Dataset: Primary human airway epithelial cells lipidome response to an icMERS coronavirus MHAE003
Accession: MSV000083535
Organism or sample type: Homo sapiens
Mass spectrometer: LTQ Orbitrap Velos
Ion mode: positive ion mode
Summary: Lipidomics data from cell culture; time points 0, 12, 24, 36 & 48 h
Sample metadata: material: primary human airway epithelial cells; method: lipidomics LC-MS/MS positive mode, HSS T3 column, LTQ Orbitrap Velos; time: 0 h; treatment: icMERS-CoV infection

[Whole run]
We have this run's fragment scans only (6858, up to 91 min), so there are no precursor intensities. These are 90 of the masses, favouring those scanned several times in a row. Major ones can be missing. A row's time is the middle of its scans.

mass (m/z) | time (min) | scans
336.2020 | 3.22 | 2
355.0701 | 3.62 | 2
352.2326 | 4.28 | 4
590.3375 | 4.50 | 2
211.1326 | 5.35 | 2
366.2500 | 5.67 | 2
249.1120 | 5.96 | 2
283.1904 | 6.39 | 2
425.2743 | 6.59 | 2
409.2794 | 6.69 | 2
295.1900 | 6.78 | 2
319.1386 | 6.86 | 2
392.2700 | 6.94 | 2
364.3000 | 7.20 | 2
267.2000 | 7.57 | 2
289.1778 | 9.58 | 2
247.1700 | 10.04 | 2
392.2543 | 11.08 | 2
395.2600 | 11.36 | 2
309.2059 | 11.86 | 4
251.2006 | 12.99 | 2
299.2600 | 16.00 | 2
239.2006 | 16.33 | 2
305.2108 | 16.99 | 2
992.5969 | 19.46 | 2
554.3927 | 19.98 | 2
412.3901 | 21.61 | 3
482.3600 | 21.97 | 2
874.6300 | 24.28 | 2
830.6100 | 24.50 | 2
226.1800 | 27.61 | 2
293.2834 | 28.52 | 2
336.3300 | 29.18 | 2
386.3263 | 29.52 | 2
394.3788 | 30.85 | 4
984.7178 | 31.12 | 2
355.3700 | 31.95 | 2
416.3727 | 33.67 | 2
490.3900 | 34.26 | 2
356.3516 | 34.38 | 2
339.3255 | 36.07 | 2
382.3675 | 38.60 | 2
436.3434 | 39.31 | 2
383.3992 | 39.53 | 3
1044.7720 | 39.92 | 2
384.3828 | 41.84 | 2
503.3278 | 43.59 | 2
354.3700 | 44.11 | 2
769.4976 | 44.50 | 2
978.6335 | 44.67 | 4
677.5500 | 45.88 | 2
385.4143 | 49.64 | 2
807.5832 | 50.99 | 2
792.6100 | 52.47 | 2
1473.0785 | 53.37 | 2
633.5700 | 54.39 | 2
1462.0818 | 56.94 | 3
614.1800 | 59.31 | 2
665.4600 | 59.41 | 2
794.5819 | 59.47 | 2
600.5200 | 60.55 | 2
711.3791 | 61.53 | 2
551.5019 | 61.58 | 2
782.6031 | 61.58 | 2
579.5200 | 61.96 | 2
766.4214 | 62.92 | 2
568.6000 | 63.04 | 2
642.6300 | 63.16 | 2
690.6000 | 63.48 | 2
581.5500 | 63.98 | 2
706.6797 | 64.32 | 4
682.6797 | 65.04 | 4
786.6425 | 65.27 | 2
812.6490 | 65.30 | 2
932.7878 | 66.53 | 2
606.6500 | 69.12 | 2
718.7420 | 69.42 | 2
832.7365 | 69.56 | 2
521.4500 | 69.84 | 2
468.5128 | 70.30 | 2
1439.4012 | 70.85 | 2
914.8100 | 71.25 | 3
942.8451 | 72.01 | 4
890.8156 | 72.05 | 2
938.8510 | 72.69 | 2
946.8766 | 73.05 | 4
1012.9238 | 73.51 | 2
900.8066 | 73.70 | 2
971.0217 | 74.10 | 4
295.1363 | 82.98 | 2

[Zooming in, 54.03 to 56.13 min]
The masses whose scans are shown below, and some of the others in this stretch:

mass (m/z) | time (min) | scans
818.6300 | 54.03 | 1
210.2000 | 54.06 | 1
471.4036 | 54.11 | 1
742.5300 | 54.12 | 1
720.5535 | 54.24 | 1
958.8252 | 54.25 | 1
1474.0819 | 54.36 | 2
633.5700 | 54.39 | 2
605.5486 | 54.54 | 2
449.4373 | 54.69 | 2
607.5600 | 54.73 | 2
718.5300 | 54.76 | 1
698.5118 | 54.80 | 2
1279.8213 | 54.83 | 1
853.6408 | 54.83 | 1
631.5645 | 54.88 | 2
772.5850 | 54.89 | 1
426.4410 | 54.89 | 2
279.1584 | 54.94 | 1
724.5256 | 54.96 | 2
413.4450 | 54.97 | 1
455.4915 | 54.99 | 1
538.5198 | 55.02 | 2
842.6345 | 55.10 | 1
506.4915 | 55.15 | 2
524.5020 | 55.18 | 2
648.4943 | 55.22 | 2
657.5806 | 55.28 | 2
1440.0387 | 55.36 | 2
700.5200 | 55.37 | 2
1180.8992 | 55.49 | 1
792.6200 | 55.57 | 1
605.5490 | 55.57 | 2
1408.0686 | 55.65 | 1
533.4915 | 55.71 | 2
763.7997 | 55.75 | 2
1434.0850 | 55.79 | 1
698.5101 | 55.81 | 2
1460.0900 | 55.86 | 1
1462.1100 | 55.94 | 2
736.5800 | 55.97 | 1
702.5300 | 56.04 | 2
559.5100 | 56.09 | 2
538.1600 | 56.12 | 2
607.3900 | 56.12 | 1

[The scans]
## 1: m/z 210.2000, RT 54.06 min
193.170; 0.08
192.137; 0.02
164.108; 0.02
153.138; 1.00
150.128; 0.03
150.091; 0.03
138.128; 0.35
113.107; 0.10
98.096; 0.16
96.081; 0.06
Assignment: No formula scored well. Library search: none.

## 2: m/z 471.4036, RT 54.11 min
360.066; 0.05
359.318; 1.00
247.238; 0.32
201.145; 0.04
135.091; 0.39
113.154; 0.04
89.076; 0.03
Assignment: Ion formula C28H55O5+; adduct and structure open. A better scan would help confirm this.

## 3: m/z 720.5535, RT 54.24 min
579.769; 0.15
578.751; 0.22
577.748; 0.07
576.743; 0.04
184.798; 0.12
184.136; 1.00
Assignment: Ion formula probably C39H79NO8P+. A better scan would help confirm this. Some main peaks are unassigned, so the spectrum may be mixed.

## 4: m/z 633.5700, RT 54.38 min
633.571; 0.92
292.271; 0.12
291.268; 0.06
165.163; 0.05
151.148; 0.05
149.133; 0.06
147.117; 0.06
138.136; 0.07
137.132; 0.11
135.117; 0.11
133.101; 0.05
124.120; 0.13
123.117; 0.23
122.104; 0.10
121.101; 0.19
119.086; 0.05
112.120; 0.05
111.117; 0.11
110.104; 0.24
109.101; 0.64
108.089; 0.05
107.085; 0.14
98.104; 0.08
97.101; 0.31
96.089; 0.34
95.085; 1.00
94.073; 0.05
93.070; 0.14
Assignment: Small ions: 151.148 C11H19+, 149.133 C11H17+, 147.117 C11H15+, 137.132 C10H17+, 135.117 C10H15+, 133.101 C10H13+, 123.117 C9H15+, 121.101 C9H13+, 111.117 C8H15+, 109.101 C8H13+, 107.085 C8H11+, 97.101 C7H13+, 95.085 C7H11+, 93.070 C7H9+. No formula scored well. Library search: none.

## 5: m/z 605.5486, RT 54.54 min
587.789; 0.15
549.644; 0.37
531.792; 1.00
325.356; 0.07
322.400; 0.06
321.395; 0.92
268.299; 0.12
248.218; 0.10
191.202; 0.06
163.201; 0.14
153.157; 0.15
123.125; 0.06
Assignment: Ion formula C39H73O4+; adduct and structure open. A better scan would help confirm this.

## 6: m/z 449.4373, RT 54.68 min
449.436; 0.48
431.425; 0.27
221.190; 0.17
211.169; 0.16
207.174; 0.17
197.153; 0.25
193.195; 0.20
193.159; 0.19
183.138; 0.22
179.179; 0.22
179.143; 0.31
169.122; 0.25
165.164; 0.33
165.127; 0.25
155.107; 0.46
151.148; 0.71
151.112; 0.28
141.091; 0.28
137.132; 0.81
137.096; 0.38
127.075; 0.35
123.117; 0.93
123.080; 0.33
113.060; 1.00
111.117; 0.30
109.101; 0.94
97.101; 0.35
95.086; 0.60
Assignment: Small ions: 165.164 C12H21+, 165.127 C11H17O+, 151.148 C11H19+, 151.112 C10H15O+, 137.132 C10H17+, 123.117 C9H15+, 123.080 C8H11O+, 113.060 C6H9O2+, 111.117 C8H15+, 109.101 C8H13+, 97.101 C7H13+, 95.086 C7H11+. No formula scored well. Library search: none.

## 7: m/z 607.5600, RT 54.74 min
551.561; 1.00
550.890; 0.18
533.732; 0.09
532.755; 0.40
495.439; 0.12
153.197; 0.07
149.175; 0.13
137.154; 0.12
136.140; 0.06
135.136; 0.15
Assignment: Ion formula probably C39H73O4+. The selected precursor is its M+2 isotope peak.

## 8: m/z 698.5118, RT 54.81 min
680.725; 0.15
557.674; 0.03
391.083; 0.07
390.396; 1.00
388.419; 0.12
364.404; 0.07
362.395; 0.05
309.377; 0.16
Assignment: Ion formula C39H73NO7P+; adduct and structure open. A better scan would help confirm this.

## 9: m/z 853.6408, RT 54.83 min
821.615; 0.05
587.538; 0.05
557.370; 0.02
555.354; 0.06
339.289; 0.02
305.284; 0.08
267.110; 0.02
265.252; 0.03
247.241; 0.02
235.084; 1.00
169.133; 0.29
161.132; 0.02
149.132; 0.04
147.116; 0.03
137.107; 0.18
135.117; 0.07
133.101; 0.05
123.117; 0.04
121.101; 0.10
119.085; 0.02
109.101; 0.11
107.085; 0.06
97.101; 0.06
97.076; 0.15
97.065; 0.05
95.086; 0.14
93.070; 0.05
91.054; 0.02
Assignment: Small ions: 137.107 C8H13N2+, 135.117 C10H15+, 121.101 C9H13+, 109.101 C8H13+, 107.085 C8H11+, 97.101 C7H13+, 97.076 C5H9N2+, 95.086 C7H11+. No formula scored well. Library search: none.

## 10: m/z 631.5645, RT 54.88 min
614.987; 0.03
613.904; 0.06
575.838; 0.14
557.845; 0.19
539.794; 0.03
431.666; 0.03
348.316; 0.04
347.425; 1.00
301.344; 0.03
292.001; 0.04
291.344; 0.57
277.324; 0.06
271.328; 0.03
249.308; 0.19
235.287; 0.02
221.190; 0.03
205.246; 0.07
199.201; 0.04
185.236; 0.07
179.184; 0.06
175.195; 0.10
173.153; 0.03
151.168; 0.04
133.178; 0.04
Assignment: Ion formula C41H75O4+; adduct and structure open. A better scan would help confirm this.

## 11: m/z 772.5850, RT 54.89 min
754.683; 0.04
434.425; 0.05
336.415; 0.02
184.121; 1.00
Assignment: Ion formula C43H83NO8P+; adduct and structure open. A better scan would help confirm this. Some main peaks are unassigned, so the spectrum may be mixed.

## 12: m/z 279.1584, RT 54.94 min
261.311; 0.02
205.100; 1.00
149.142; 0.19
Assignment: Ion formula probably C16H23O4+.

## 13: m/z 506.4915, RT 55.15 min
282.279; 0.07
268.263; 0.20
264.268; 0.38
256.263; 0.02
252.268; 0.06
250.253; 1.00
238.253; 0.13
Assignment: Level 3: Cer 33:1;O2 | C33H65NO3 | [M+H-H2O]+. Only the total of carbons and double bonds is known.
Assigned peaks:
  282.279 C18H36NO+
  268.263 C17H34NO+
  264.268 C18H34N+
  252.268 C17H34N+
  250.253 C17H32N+
  238.253 C16H32N+

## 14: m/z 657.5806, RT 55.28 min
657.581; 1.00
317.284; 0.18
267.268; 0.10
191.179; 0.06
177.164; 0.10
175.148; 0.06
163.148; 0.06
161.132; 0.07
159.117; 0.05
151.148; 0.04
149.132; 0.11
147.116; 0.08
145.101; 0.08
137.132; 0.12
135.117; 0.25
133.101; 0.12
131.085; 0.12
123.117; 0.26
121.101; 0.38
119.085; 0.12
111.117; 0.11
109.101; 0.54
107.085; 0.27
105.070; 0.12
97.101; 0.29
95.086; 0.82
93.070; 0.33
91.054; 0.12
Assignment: C43H77O4+; most likely C43H78O5 as [M+H-H2O]+. No structure assigned.
Assigned peaks:
  657.581 C43H77O4+ precursor
  317.284 C22H37O+
  267.268 C18H35O+
  191.179 C14H23+
  177.164 C13H21+
  175.148 C13H19+
  163.148 C12H19+
  161.132 C12H17+
  159.117 C12H15+
  151.148 C11H19+
  149.132 C11H17+
  147.116 C11H15+
  145.101 C11H13+
  137.132 C10H17+
  135.117 C10H15+
  133.101 C10H13+
  131.085 C10H11+
  123.117 C9H15+
  121.101 C9H13+
  119.085 C9H11+
  111.117 C8H15+
  109.101 C8H13+
  107.085 C8H11+
  105.070 C8H9+
  97.101 C7H13+
  95.086 C7H11+
  93.070 C7H9+
  91.054 C7H7+

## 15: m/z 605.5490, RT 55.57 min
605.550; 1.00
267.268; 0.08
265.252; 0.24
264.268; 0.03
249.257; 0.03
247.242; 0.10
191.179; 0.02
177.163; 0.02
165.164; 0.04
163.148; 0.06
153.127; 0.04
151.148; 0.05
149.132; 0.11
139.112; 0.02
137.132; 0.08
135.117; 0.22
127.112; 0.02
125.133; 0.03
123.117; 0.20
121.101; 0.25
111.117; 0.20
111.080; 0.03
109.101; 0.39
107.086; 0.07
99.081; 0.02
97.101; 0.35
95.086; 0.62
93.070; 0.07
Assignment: C39H73O4+; most likely C39H74O5 as [M+H-H2O]+. No structure assigned.
Assigned peaks:
  605.550 C39H73O4+ precursor
  267.268 C18H35O+
  265.252 C18H33O+
  249.257 C18H33+
  247.242 C18H31+
  165.164 C12H21+
  163.148 C12H19+
  153.127 C10H17O+
  151.148 C11H19+
  149.132 C11H17+
  137.132 C10H17+
  135.117 C10H15+
  125.133 C9H17+
  123.117 C9H15+
  121.101 C9H13+
  111.117 C8H15+
  111.080 C7H11O+
  109.101 C8H13+
  107.086 C8H11+
  97.101 C7H13+
  95.086 C7H11+
  93.070 C7H9+

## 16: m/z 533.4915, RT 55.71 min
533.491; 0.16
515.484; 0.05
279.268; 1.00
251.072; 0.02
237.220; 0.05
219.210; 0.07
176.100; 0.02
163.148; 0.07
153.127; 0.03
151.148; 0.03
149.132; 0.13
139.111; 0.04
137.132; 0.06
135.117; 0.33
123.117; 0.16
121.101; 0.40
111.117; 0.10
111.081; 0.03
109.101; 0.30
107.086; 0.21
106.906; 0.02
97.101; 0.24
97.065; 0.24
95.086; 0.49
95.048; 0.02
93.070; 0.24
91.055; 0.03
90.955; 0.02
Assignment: Ion formula C35H65O3+; adduct and structure open.
Assigned peaks:
  533.491 C35H65O3+ precursor
  515.484 C35H63O2+ loss of H2O
  279.268 C19H35O+
  237.220 C16H29O+
  219.210 C16H27+
  163.148 C12H19+
  149.132 C11H17+
  139.111 C9H15O+
  137.132 C10H17+
  135.117 C10H15+
  123.117 C9H15+
  121.101 C9H13+
  111.117 C8H15+
  109.101 C8H13+
  107.086 C8H11+
  97.101 C7H13+
  97.065 C6H9O+
  95.086 C7H11+
  93.070 C7H9+

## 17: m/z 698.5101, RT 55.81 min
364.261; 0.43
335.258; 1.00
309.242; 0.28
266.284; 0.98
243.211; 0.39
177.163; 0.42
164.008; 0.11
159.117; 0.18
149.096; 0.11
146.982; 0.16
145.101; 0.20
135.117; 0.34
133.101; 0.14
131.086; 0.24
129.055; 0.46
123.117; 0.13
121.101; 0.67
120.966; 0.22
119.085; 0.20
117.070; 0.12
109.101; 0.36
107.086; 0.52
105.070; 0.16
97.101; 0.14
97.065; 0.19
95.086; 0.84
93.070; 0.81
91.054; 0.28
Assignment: Ion formula C39H73NO7P+; adduct and structure open.
Assigned peaks:
  335.258 C21H35O3+
  309.242 C19H33O3+
  266.284 C18H36N+
  243.211 C18H27+
  177.163 C13H21+
  159.117 C12H15+
  149.096 C10H13O+
  145.101 C11H13+
  135.117 C10H15+
  133.101 C10H13+
  131.086 C10H11+
  129.055 C6H9O3+
  123.117 C9H15+
  121.101 C9H13+
  119.085 C9H11+
  117.070 C9H9+
  109.101 C8H13+
  107.086 C8H11+
  105.070 C8H9+
  97.101 C7H13+
  97.065 C6H9O+
  95.086 C7H11+
  93.070 C7H9+
  91.054 C7H7+

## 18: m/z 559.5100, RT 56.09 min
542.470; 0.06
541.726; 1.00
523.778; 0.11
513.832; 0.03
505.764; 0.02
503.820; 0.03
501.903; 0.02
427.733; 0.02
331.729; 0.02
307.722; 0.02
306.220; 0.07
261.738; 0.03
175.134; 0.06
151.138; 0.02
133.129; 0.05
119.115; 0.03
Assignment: Reads as inorganic or metal-containing ion.

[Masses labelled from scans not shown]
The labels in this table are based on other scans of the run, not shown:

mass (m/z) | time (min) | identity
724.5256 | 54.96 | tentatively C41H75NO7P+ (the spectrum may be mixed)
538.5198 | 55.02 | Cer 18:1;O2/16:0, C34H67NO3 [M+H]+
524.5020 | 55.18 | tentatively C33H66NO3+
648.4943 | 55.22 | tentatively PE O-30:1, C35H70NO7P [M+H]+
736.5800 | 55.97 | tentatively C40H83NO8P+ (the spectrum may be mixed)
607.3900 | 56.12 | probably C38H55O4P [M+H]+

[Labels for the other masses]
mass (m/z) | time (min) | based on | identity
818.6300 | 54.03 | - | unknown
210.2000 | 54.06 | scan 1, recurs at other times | unknown (perhaps background, or a peak's tail)
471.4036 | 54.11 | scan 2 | probably C28H55O5+
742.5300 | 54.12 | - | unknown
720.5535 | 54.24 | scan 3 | tentatively C39H79NO8P+ (the spectrum may be mixed)
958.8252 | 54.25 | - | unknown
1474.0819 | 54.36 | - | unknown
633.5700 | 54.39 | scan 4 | unknown
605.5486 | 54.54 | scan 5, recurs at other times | probably C39H73O4+ (perhaps background, or a peak's tail)
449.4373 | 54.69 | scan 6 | unknown
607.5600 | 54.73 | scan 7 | perhaps an isotope peak of C39H73O4+
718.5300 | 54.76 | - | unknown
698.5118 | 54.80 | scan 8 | probably C39H73NO7P+
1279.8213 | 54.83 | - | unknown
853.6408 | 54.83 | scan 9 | unknown
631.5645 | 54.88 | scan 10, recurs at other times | probably C41H75O4+ (perhaps background, or a peak's tail)
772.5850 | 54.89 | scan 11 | probably C43H83NO8P+ (the spectrum may be mixed)
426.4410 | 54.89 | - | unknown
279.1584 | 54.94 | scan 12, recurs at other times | tentatively C16H23O4+ (perhaps background, or a peak's tail)
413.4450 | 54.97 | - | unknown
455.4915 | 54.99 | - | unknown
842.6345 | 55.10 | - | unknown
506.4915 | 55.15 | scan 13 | Cer 33:1;O2, C33H65NO3 [M+H-H2O]+
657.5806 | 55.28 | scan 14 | probably C43H78O5 [M+H-H2O]+
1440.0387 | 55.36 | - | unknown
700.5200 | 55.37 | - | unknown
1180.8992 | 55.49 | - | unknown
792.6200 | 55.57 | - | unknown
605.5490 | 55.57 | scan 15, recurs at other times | probably C39H74O5 [M+H-H2O]+ (perhaps background, or a peak's tail)
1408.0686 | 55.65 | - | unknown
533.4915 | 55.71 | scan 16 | C35H65O3+
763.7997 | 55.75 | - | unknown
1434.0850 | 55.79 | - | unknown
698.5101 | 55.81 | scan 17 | C39H73NO7P+
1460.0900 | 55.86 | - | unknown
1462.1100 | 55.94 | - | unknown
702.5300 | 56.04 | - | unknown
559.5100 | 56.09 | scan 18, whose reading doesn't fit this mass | unknown
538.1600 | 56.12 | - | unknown